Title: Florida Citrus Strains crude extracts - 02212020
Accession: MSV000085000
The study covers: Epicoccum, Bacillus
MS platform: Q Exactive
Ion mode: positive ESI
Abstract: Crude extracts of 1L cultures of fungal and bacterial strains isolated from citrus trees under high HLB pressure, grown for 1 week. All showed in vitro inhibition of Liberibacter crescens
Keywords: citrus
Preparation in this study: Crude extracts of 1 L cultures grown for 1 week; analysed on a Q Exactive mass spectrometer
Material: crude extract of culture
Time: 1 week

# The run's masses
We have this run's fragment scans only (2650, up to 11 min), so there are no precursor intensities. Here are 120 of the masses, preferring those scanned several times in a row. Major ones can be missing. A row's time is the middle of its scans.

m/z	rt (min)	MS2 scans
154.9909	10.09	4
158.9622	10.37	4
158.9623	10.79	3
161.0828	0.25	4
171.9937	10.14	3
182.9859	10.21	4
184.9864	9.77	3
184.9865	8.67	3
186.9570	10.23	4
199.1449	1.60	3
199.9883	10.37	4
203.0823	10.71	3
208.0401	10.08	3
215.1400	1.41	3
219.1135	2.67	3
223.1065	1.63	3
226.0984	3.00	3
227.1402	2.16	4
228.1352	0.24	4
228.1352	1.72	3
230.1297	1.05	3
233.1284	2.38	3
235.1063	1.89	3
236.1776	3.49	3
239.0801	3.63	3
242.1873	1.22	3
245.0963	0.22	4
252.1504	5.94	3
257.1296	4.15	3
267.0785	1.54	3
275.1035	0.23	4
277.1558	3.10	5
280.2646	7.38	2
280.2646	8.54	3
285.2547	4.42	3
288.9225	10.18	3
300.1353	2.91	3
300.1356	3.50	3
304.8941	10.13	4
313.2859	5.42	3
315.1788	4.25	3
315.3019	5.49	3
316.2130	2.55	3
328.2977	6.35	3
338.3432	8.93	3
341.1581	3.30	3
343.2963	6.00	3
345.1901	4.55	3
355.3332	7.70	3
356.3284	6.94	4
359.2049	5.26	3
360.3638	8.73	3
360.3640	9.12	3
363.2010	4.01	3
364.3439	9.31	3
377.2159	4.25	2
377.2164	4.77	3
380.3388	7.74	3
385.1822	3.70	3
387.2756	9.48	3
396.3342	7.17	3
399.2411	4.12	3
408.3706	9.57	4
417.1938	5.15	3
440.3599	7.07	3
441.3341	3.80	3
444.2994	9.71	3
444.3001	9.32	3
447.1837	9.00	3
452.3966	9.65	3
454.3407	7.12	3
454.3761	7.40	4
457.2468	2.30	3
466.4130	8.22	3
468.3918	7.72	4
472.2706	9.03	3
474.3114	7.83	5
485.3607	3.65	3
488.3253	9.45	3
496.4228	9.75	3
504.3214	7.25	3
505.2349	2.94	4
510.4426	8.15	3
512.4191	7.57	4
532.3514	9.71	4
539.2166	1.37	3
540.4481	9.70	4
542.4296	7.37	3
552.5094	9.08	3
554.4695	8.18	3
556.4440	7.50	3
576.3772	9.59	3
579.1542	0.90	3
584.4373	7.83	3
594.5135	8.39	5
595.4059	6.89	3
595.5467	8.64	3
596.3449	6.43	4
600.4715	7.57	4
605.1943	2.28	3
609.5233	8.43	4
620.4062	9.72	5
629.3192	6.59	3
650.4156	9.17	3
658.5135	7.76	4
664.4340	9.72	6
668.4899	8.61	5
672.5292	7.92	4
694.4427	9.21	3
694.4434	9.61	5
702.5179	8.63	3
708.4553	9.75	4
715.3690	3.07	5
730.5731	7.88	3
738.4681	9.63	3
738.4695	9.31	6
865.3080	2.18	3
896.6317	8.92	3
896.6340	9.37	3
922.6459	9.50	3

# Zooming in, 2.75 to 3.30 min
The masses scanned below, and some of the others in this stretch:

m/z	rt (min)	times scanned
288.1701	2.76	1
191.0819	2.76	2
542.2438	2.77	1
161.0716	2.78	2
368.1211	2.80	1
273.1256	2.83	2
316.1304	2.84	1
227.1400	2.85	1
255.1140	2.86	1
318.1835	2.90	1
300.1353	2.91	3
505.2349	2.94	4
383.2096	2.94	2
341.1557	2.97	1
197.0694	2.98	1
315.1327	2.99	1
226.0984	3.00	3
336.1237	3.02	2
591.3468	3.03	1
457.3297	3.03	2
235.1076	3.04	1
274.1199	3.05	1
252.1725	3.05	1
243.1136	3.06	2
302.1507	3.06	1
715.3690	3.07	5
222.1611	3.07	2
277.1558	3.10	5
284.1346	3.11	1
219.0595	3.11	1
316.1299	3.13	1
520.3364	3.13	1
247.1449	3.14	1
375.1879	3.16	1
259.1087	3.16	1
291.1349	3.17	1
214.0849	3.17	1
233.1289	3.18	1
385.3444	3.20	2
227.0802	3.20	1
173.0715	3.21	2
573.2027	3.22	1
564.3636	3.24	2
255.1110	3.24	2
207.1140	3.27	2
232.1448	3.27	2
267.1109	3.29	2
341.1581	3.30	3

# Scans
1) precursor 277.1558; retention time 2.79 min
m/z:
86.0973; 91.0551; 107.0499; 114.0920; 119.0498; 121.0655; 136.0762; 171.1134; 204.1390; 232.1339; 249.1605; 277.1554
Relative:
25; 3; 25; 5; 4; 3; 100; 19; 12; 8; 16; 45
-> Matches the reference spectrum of Cyclo(Tyr-Leu). Formula C15H20N2O3, ion [M+H]+, structure CC(C)CC1NC(=O)C(Cc2ccc(O)cc2)NC1=O. Regioisomers cannot be ruled out by MS2. Class: Carboxylic acids and derivatives.
Assigned peaks:
  m/z 277.1554 C15H21N2O3+ (precursor)
  m/z 249.1605 C14H21N2O2+
  m/z 232.1339 C14H18NO2+
  m/z 204.1390 C13H18NO+
  m/z 171.1134 C8H15N2O2+
  m/z 136.0762 C8H10NO+
  m/z 121.0655 C8H9O+
  m/z 119.0498 C8H7O+
  m/z 114.0920 C6H12NO+
  m/z 107.0499 C7H7O+
  m/z 91.0551 C7H7+
  m/z 86.0973 C5H12N+

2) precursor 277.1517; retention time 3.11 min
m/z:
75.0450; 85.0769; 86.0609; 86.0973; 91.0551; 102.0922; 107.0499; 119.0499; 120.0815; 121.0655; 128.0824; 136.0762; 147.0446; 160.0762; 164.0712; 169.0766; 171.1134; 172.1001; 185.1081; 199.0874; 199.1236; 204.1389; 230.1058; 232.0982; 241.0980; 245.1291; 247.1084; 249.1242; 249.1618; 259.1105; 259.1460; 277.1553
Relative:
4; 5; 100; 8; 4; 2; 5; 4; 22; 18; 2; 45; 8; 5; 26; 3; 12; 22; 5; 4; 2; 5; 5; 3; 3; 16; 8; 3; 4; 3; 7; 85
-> Low-mass fragments fit 136.0762 C8H10NO+, 121.0655 C8H9O+, 120.0815 C8H10N+, 107.0499 C7H7O+, 86.0973 C5H12N+, 86.0609 C4H8NO+. Often a marker: 136.0762 (tyrosine immonium), 120.0815 (phenylalanine immonium); isomers are possible. Candidate ion formulas, none certain: C10H21N4O5+ 0.27. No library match.

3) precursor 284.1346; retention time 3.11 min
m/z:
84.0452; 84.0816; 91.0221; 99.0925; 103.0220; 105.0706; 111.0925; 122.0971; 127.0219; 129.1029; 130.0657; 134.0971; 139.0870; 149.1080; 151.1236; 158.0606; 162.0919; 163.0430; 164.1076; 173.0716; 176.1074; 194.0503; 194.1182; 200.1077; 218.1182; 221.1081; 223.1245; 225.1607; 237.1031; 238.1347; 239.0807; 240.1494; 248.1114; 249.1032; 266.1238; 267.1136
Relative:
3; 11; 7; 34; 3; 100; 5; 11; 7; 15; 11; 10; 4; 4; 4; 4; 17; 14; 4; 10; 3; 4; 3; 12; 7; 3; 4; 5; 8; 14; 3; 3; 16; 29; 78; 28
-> Losses from the precursor: H2O to 266.1238. Low-mass fragments fit 129.1029 C6H13N2O+, 111.0925 C6H11N2+, 99.0925 C5H11N2+, 84.0816 C5H10N+. No formula scored well. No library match.

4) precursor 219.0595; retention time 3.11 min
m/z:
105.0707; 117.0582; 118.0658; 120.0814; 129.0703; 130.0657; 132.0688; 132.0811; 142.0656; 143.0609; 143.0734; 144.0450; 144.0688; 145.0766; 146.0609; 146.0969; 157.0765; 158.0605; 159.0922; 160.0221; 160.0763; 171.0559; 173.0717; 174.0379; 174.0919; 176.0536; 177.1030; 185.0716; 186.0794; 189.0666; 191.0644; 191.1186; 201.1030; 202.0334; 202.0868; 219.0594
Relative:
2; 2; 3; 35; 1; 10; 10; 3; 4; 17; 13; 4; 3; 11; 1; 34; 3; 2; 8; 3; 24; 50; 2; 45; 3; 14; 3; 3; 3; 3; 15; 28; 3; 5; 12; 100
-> C11H11N2OS+; most likely C11H10N2OS as [M+H]+. No structure assigned. Confidence 0.85.
Assigned peaks:
  m/z 219.0594 C11H11N2OS+ (precursor)
  m/z 202.0334 C11H8NOS+
  m/z 191.0644 C10H11N2S+
  m/z 185.0716 C11H9N2O+
  m/z 176.0536 C10H10NS+
  m/z 174.0379 C10H8NS+
  m/z 171.0559 C10H7N2O+
  m/z 160.0763 C10H10NO+
  m/z 160.0221 C9H6NS+
  m/z 159.0922 C10H11N2+
  m/z 157.0765 C10H9N2+
  m/z 145.0766 C9H9N2+
  m/z 144.0450 C9H6NO+
  m/z 143.0734 C10H9N+•
  m/z 143.0609 C9H7N2+
  m/z 142.0656 C10H8N+
  m/z 132.0811 C9H10N+
  m/z 132.0688 C8H8N2+•
  m/z 130.0657 C9H8N+
  m/z 120.0814 C8H10N+
  m/z 118.0658 C8H8N+

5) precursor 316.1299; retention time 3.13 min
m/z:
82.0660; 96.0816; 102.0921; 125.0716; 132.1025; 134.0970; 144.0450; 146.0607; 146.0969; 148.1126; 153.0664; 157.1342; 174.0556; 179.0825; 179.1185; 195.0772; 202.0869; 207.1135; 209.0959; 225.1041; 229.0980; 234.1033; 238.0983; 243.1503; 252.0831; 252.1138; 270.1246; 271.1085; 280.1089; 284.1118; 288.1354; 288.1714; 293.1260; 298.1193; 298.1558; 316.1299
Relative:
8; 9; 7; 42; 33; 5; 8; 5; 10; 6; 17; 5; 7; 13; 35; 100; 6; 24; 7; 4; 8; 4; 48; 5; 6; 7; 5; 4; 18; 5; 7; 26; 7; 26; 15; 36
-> C16H18N3O4+; most likely C16H17N3O4 as [M+H]+. No structure assigned. Confidence 0.93.
Assigned peaks:
  m/z 316.1299 C16H18N3O4+ (precursor)
  m/z 298.1193 C16H16N3O3+
  m/z 288.1354 C15H18N3O3+
  m/z 280.1089 C16H14N3O2+
  m/z 271.1085 C15H15N2O3+
  m/z 270.1246 C15H16N3O2+
  m/z 252.1138 C15H14N3O+
  m/z 238.0983 C14H12N3O+
  m/z 234.1033 C15H12N3+
  m/z 229.0980 C13H13N2O2+
  m/z 225.1041 C14H13N2O+
  m/z 207.1135 C11H15N2O2+
  m/z 202.0869 C12H12NO2+
  m/z 195.0772 C9H11N2O3+
  m/z 179.1185 C10H15N2O+
  m/z 179.0825 C9H11N2O2+
  m/z 174.0556 C10H8NO2+
  m/z 153.0664 C7H9N2O2+
  m/z 148.1126 C10H14N+
  m/z 146.0969 C10H12N+
  m/z 146.0607 C9H8NO+
  m/z 144.0450 C9H6NO+
  m/z 134.0970 C9H12N+
  m/z 125.0716 C6H9N2O+
  m/z 102.0921 C5H12NO+
  m/z 96.0816 C6H10N+
  m/z 82.0660 C5H8N+
Candidates for C16H17N3O4 [M+H]+, with the chance of each:
  Asperochramide D, O=C1NC(CC2(O)C(=O)Nc3ccccc32)C(=O)N2CCCC12: 0.08
  Maremycin D2, C=C1NC(=O)C(C(C)C2(O)C(=O)N(C)c3ccccc32)NC1=O: 0.03
  not listed: 0.89

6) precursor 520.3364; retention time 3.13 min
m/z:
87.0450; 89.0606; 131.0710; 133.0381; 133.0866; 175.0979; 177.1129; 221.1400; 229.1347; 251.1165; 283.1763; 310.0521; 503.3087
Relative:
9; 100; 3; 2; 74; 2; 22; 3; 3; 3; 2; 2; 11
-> Level 2: undecaethylene glycol | C22H46O12 | [M+NH4]+ | OCCOCCOCCOCCOCCOCCOCCOCCOCCOCCOCCO. Compound class: Organic oxygen compounds / Organooxygen compounds.
Assigned peaks:
  m/z 503.3087 C22H47O12+
  m/z 221.1400 C10H21O5+ (piece *CCOCCOCCOCCOCCO)
  m/z 177.1129 C8H17O4+ (piece *CCOCCOCCOCCO)
  m/z 175.0979 C8H15O4+
  m/z 133.0866 C6H13O3+ (piece *CCOCCOCCO)
  m/z 131.0710 C6H11O3+
  m/z 89.0606 C4H9O2+ (piece *CCOCCO)
  m/z 87.0450 C4H7O2+

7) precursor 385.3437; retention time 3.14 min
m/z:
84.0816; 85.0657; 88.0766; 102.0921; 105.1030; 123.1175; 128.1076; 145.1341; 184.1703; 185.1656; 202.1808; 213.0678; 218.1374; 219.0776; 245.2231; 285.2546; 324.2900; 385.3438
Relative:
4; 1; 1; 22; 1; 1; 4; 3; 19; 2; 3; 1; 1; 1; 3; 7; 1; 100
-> C22H45N2O3+; most likely C22H44N2O3 as [M+H]+. No structure assigned. Confidence 0.96.
Assigned peaks:
  m/z 385.3438 C22H45N2O3+ (precursor)
  m/z 285.2546 C16H33N2O2+
  m/z 245.2231 C13H29N2O2+
  m/z 202.1808 C11H24NO2+
  m/z 185.1656 C10H21N2O+
  m/z 184.1703 C11H22NO+
  m/z 145.1341 C7H17N2O+
  m/z 128.1076 C7H14NO+
  m/z 123.1175 C9H15+
  m/z 105.1030 C4H13N2O+
  m/z 102.0921 C5H12NO+
  m/z 84.0816 C5H10N+

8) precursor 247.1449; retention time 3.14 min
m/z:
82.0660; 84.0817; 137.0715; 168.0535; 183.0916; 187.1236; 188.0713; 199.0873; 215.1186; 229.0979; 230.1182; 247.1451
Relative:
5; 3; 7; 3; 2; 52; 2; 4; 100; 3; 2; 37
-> Composition C14H19N2O2+; not identified further. Confidence 0.96. Likely class: Benzene and substituted derivatives.
Assigned peaks:
  m/z 247.1451 C14H19N2O2+ (precursor)
  m/z 215.1186 C13H15N2O+
  m/z 199.0873 C12H11N2O+
  m/z 187.1236 C12H15N2+
  m/z 137.0715 C7H9N2O+
  m/z 82.0660 C5H8N+

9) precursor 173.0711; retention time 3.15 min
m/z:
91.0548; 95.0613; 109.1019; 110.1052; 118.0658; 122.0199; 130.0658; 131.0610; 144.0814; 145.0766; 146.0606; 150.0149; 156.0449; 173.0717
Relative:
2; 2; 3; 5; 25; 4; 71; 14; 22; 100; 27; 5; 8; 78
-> Composition C10H9N2O+; not identified further. Confidence 1.00.
Assigned peaks:
  m/z 173.0717 C10H9N2O+ (precursor)
  m/z 156.0449 C10H6NO+
  m/z 146.0606 C9H8NO+
  m/z 145.0766 C9H9N2+
  m/z 131.0610 C8H7N2+
  m/z 130.0658 C9H8N+
  m/z 118.0658 C8H8N+

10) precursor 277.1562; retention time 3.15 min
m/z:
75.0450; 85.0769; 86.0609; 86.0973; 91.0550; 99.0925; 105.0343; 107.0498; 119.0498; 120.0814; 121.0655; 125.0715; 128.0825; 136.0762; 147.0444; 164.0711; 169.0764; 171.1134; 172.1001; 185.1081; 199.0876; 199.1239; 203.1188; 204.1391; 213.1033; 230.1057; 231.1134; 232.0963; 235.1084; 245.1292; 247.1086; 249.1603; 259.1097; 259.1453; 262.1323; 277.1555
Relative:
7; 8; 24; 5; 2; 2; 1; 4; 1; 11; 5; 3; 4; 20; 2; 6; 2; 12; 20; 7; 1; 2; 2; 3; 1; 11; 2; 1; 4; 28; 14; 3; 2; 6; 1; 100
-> Best ion formula, uncertain: C15H21N2O3+. Confidence 0.59.
Assigned peaks:
  m/z 277.1555 C15H21N2O3+ (precursor)
  m/z 259.1453 C15H19N2O2+
  m/z 249.1603 C14H21N2O2+
  m/z 247.1086 C13H15N2O3+
  m/z 245.1292 C14H17N2O2+
  m/z 235.1084 C12H15N2O3+
  m/z 231.1134 C13H15N2O2+
  m/z 230.1057 C13H14N2O2+•
  m/z 213.1033 C13H13N2O+
  m/z 204.1391 C13H18NO+
  m/z 203.1188 C12H15N2O+
  m/z 199.1239 C13H15N2+
  m/z 185.1081 C12H13N2+
  m/z 172.1001 C11H12N2+•
  m/z 171.1134 C8H15N2O2+
  m/z 164.0711 C9H10NO2+
  m/z 147.0444 C9H7O2+
  m/z 136.0762 C8H10NO+
  m/z 125.0715 C6H9N2O+
  m/z 121.0655 C8H9O+
  m/z 120.0814 C8H10N+
  m/z 119.0498 C8H7O+
  m/z 107.0498 C7H7O+
  m/z 99.0925 C5H11N2+
  m/z 91.0550 C7H7+
  m/z 86.0973 C5H12N+
  m/z 86.0609 C4H8NO+
  m/z 85.0769 C4H9N2+
  m/z 75.0450 C3H7O2+
Candidates for C15H20N2O3 [M+H]+, with the chance of each:
  Cyclo(Tyr-Leu), CC(C)CC1NC(=O)C(Cc2ccc(O)cc2)NC1=O: 0.15
  CCC(C)C1NC(=O)C(Cc2ccc(O)cc2)NC1=O: 0.08
  not listed: 0.77

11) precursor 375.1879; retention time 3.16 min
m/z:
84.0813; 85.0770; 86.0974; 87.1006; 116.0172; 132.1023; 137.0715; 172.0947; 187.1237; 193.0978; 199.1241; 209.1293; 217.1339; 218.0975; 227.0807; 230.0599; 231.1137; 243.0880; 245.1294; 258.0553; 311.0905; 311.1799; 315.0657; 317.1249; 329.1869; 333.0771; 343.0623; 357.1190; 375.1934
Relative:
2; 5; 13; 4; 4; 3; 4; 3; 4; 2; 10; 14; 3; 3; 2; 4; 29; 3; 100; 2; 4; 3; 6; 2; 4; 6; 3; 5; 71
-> Low-mass fragments fit 86.0974 C5H12N+, 85.0770 C4H9N2+. No formula scored well. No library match.

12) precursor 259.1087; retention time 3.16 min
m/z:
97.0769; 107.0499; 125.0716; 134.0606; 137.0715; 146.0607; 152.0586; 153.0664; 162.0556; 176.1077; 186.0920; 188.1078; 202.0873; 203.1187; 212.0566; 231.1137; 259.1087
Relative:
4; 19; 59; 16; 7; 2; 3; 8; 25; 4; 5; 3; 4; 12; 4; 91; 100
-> Composition C14H15N2O3+; not identified further. Confidence 1.00. Likely class: Carboxylic acids and derivatives.
Assigned peaks:
  m/z 259.1087 C14H15N2O3+ (precursor)
  m/z 231.1137 C13H15N2O2+
  m/z 203.1187 C12H15N2O+
  m/z 186.0920 C12H12NO+
  m/z 162.0556 C9H8NO2+
  m/z 153.0664 C7H9N2O2+
  m/z 137.0715 C7H9N2O+
  m/z 134.0606 C8H8NO+
  m/z 125.0716 C6H9N2O+
  m/z 107.0499 C7H7O+
  m/z 97.0769 C5H9N2+

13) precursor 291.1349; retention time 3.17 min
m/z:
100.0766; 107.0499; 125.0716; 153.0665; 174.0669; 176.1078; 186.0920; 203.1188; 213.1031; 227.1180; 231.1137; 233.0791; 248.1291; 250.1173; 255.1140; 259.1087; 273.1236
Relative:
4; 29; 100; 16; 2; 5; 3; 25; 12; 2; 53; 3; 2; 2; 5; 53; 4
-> C15H19N2O4+; most likely C15H18N2O4 as [M+H]+. No structure assigned. Confidence 0.97. Likely class: Carboxylic acids and derivatives.
Assigned peaks:
  m/z 259.1087 C14H15N2O3+
  m/z 255.1140 C15H15N2O2+
  m/z 231.1137 C13H15N2O2+
  m/z 213.1031 C13H13N2O+
  m/z 203.1188 C12H15N2O+
  m/z 176.1078 C11H14NO+
  m/z 153.0665 C7H9N2O2+
  m/z 125.0716 C6H9N2O+
  m/z 107.0499 C7H7O+
  m/z 100.0766 C5H10NO+
Candidates for C15H18N2O4 [M+H]+, with the chance of each:
  COC12CCCN1C(=O)C(Cc1ccc(O)cc1)NC2=O (in silico): 0.13
  not listed: 0.87

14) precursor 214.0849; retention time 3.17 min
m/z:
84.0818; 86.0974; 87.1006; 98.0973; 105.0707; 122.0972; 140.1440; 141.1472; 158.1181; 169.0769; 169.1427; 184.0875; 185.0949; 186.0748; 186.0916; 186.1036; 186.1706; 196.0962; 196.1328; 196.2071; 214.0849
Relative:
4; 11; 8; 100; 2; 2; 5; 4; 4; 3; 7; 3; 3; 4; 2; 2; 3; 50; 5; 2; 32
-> Composition C11H13NNaO2+; not identified further. Another ion of the same compound would help confirm this.

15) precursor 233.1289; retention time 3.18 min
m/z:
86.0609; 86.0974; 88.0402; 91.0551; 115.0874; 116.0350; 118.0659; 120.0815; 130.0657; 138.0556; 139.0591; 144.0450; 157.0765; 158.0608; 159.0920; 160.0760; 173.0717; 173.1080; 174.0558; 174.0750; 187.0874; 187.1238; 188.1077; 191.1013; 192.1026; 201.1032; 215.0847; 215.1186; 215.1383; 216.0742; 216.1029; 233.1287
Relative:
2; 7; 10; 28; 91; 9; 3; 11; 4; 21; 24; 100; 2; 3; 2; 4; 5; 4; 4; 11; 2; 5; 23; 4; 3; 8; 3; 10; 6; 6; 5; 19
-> C13H17N2O2+; most likely C13H16N2O2 as [M+H]+. No structure assigned. Confidence 0.78.
Assigned peaks:
  m/z 233.1287 C13H17N2O2+ (precursor)
  m/z 216.1029 C13H14NO2+
  m/z 215.1186 C13H15N2O+
  m/z 201.1032 C12H13N2O+
  m/z 188.1077 C12H14NO+
  m/z 187.1238 C12H15N2+
  m/z 173.0717 C10H9N2O+
  m/z 144.0450 C9H6NO+
  m/z 138.0556 C7H8NO2+
  m/z 120.0815 C8H10N+
  m/z 115.0874 C5H11N2O+
  m/z 91.0551 C7H7+
  m/z 88.0402 C3H6NO2+
  m/z 86.0974 C5H12N+

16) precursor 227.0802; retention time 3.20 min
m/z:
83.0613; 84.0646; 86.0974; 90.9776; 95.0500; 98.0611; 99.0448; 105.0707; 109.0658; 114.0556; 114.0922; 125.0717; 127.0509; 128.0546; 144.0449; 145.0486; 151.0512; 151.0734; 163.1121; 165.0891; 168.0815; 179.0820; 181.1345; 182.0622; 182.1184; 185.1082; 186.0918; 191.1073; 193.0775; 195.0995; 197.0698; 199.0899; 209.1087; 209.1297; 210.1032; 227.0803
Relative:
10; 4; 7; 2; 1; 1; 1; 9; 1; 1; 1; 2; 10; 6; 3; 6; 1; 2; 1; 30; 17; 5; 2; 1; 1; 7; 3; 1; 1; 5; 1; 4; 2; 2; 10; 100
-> Best ion formula, uncertain: C11H12N2NaO2+. Another ion of the same compound would help confirm this.

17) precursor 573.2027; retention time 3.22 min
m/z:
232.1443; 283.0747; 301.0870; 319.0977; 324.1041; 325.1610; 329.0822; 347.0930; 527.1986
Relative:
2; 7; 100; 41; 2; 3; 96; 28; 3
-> Candidate ion formulas, none certain: C33H30N2NaO6+ 0.08. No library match.

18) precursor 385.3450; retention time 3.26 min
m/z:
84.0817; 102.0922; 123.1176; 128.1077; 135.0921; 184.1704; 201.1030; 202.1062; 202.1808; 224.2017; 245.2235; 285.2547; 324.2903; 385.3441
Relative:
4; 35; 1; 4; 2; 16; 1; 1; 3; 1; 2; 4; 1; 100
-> C22H45N2O3+; most likely C22H44N2O3 as [M+H]+. No structure assigned. Confidence 0.96.
Assigned peaks:
  m/z 385.3441 C22H45N2O3+ (precursor)
  m/z 285.2547 C16H33N2O2+
  m/z 245.2235 C13H29N2O2+
  m/z 202.1808 C11H24NO2+
  m/z 184.1704 C11H22NO+
  m/z 135.0921 C8H11N2+
  m/z 128.1077 C7H14NO+
  m/z 102.0922 C5H12NO+
  m/z 84.0817 C5H10N+

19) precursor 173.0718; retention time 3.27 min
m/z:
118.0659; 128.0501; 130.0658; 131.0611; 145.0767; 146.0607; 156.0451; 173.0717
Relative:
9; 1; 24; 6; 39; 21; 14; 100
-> Composition C10H9N2O+; not identified further. Confidence 1.00.
Assigned peaks:
  m/z 173.0717 C10H9N2O+ (precursor)
  m/z 156.0451 C10H6NO+
  m/z 146.0607 C9H8NO+
  m/z 145.0767 C9H9N2+
  m/z 131.0611 C8H7N2+
  m/z 130.0658 C9H8N+
  m/z 118.0659 C8H8N+

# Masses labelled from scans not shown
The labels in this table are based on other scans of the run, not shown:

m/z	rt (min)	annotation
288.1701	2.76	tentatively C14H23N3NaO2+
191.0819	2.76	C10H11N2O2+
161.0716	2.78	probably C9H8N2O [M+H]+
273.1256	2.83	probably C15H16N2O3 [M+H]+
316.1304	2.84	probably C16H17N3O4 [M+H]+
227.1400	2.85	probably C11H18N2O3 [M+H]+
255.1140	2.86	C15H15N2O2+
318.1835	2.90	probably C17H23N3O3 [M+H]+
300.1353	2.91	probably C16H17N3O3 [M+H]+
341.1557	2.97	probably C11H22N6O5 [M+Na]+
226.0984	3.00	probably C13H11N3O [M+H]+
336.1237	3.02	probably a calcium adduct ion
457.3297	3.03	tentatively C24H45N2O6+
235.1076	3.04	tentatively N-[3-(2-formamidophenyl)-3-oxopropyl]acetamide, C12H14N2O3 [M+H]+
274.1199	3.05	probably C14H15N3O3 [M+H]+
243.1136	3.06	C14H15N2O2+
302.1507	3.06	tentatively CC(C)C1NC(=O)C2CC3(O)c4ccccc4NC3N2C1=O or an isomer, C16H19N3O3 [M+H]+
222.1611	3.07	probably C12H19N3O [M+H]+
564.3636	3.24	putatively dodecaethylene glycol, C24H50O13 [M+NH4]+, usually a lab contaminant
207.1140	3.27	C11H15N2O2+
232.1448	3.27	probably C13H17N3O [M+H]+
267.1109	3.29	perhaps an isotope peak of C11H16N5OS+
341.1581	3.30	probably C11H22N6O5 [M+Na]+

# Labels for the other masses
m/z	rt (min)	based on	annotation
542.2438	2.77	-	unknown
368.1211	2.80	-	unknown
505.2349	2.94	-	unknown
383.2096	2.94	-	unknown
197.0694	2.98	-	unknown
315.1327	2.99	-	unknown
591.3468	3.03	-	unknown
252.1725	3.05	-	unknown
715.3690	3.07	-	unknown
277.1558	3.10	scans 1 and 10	putatively Cyclo(Tyr-Leu) or an isomer, C15H20N2O3 [M+H]+
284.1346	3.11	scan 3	unknown
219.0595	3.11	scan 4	probably C11H10N2OS [M+H]+
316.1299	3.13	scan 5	probably C16H17N3O4 [M+H]+
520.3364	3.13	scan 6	putatively undecaethylene glycol, C22H46O12 [M+NH4]+, usually a lab contaminant
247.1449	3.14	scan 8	C14H19N2O2+
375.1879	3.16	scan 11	unknown
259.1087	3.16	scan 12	C14H15N2O3+
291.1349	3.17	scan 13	probably C15H18N2O4 [M+H]+
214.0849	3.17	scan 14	probably C11H13NNaO2+
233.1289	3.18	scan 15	probably C13H16N2O2 [M+H]+
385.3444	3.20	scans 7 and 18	probably C22H44N2O3 [M+H]+
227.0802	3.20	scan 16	tentatively C11H12N2NaO2+
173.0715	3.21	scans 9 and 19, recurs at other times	C10H9N2O+ (perhaps background, or a peak's tail)
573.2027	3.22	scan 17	unknown
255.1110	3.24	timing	probably [M+Na]+ of the molecule that gives 233.1289 (C13H16N2O2)

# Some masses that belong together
- At 3.18 min, 2 masses probably come from one molecule, C13H16N2O2: 233.1289 [M+H]+ and 255.1110 [M+Na]+.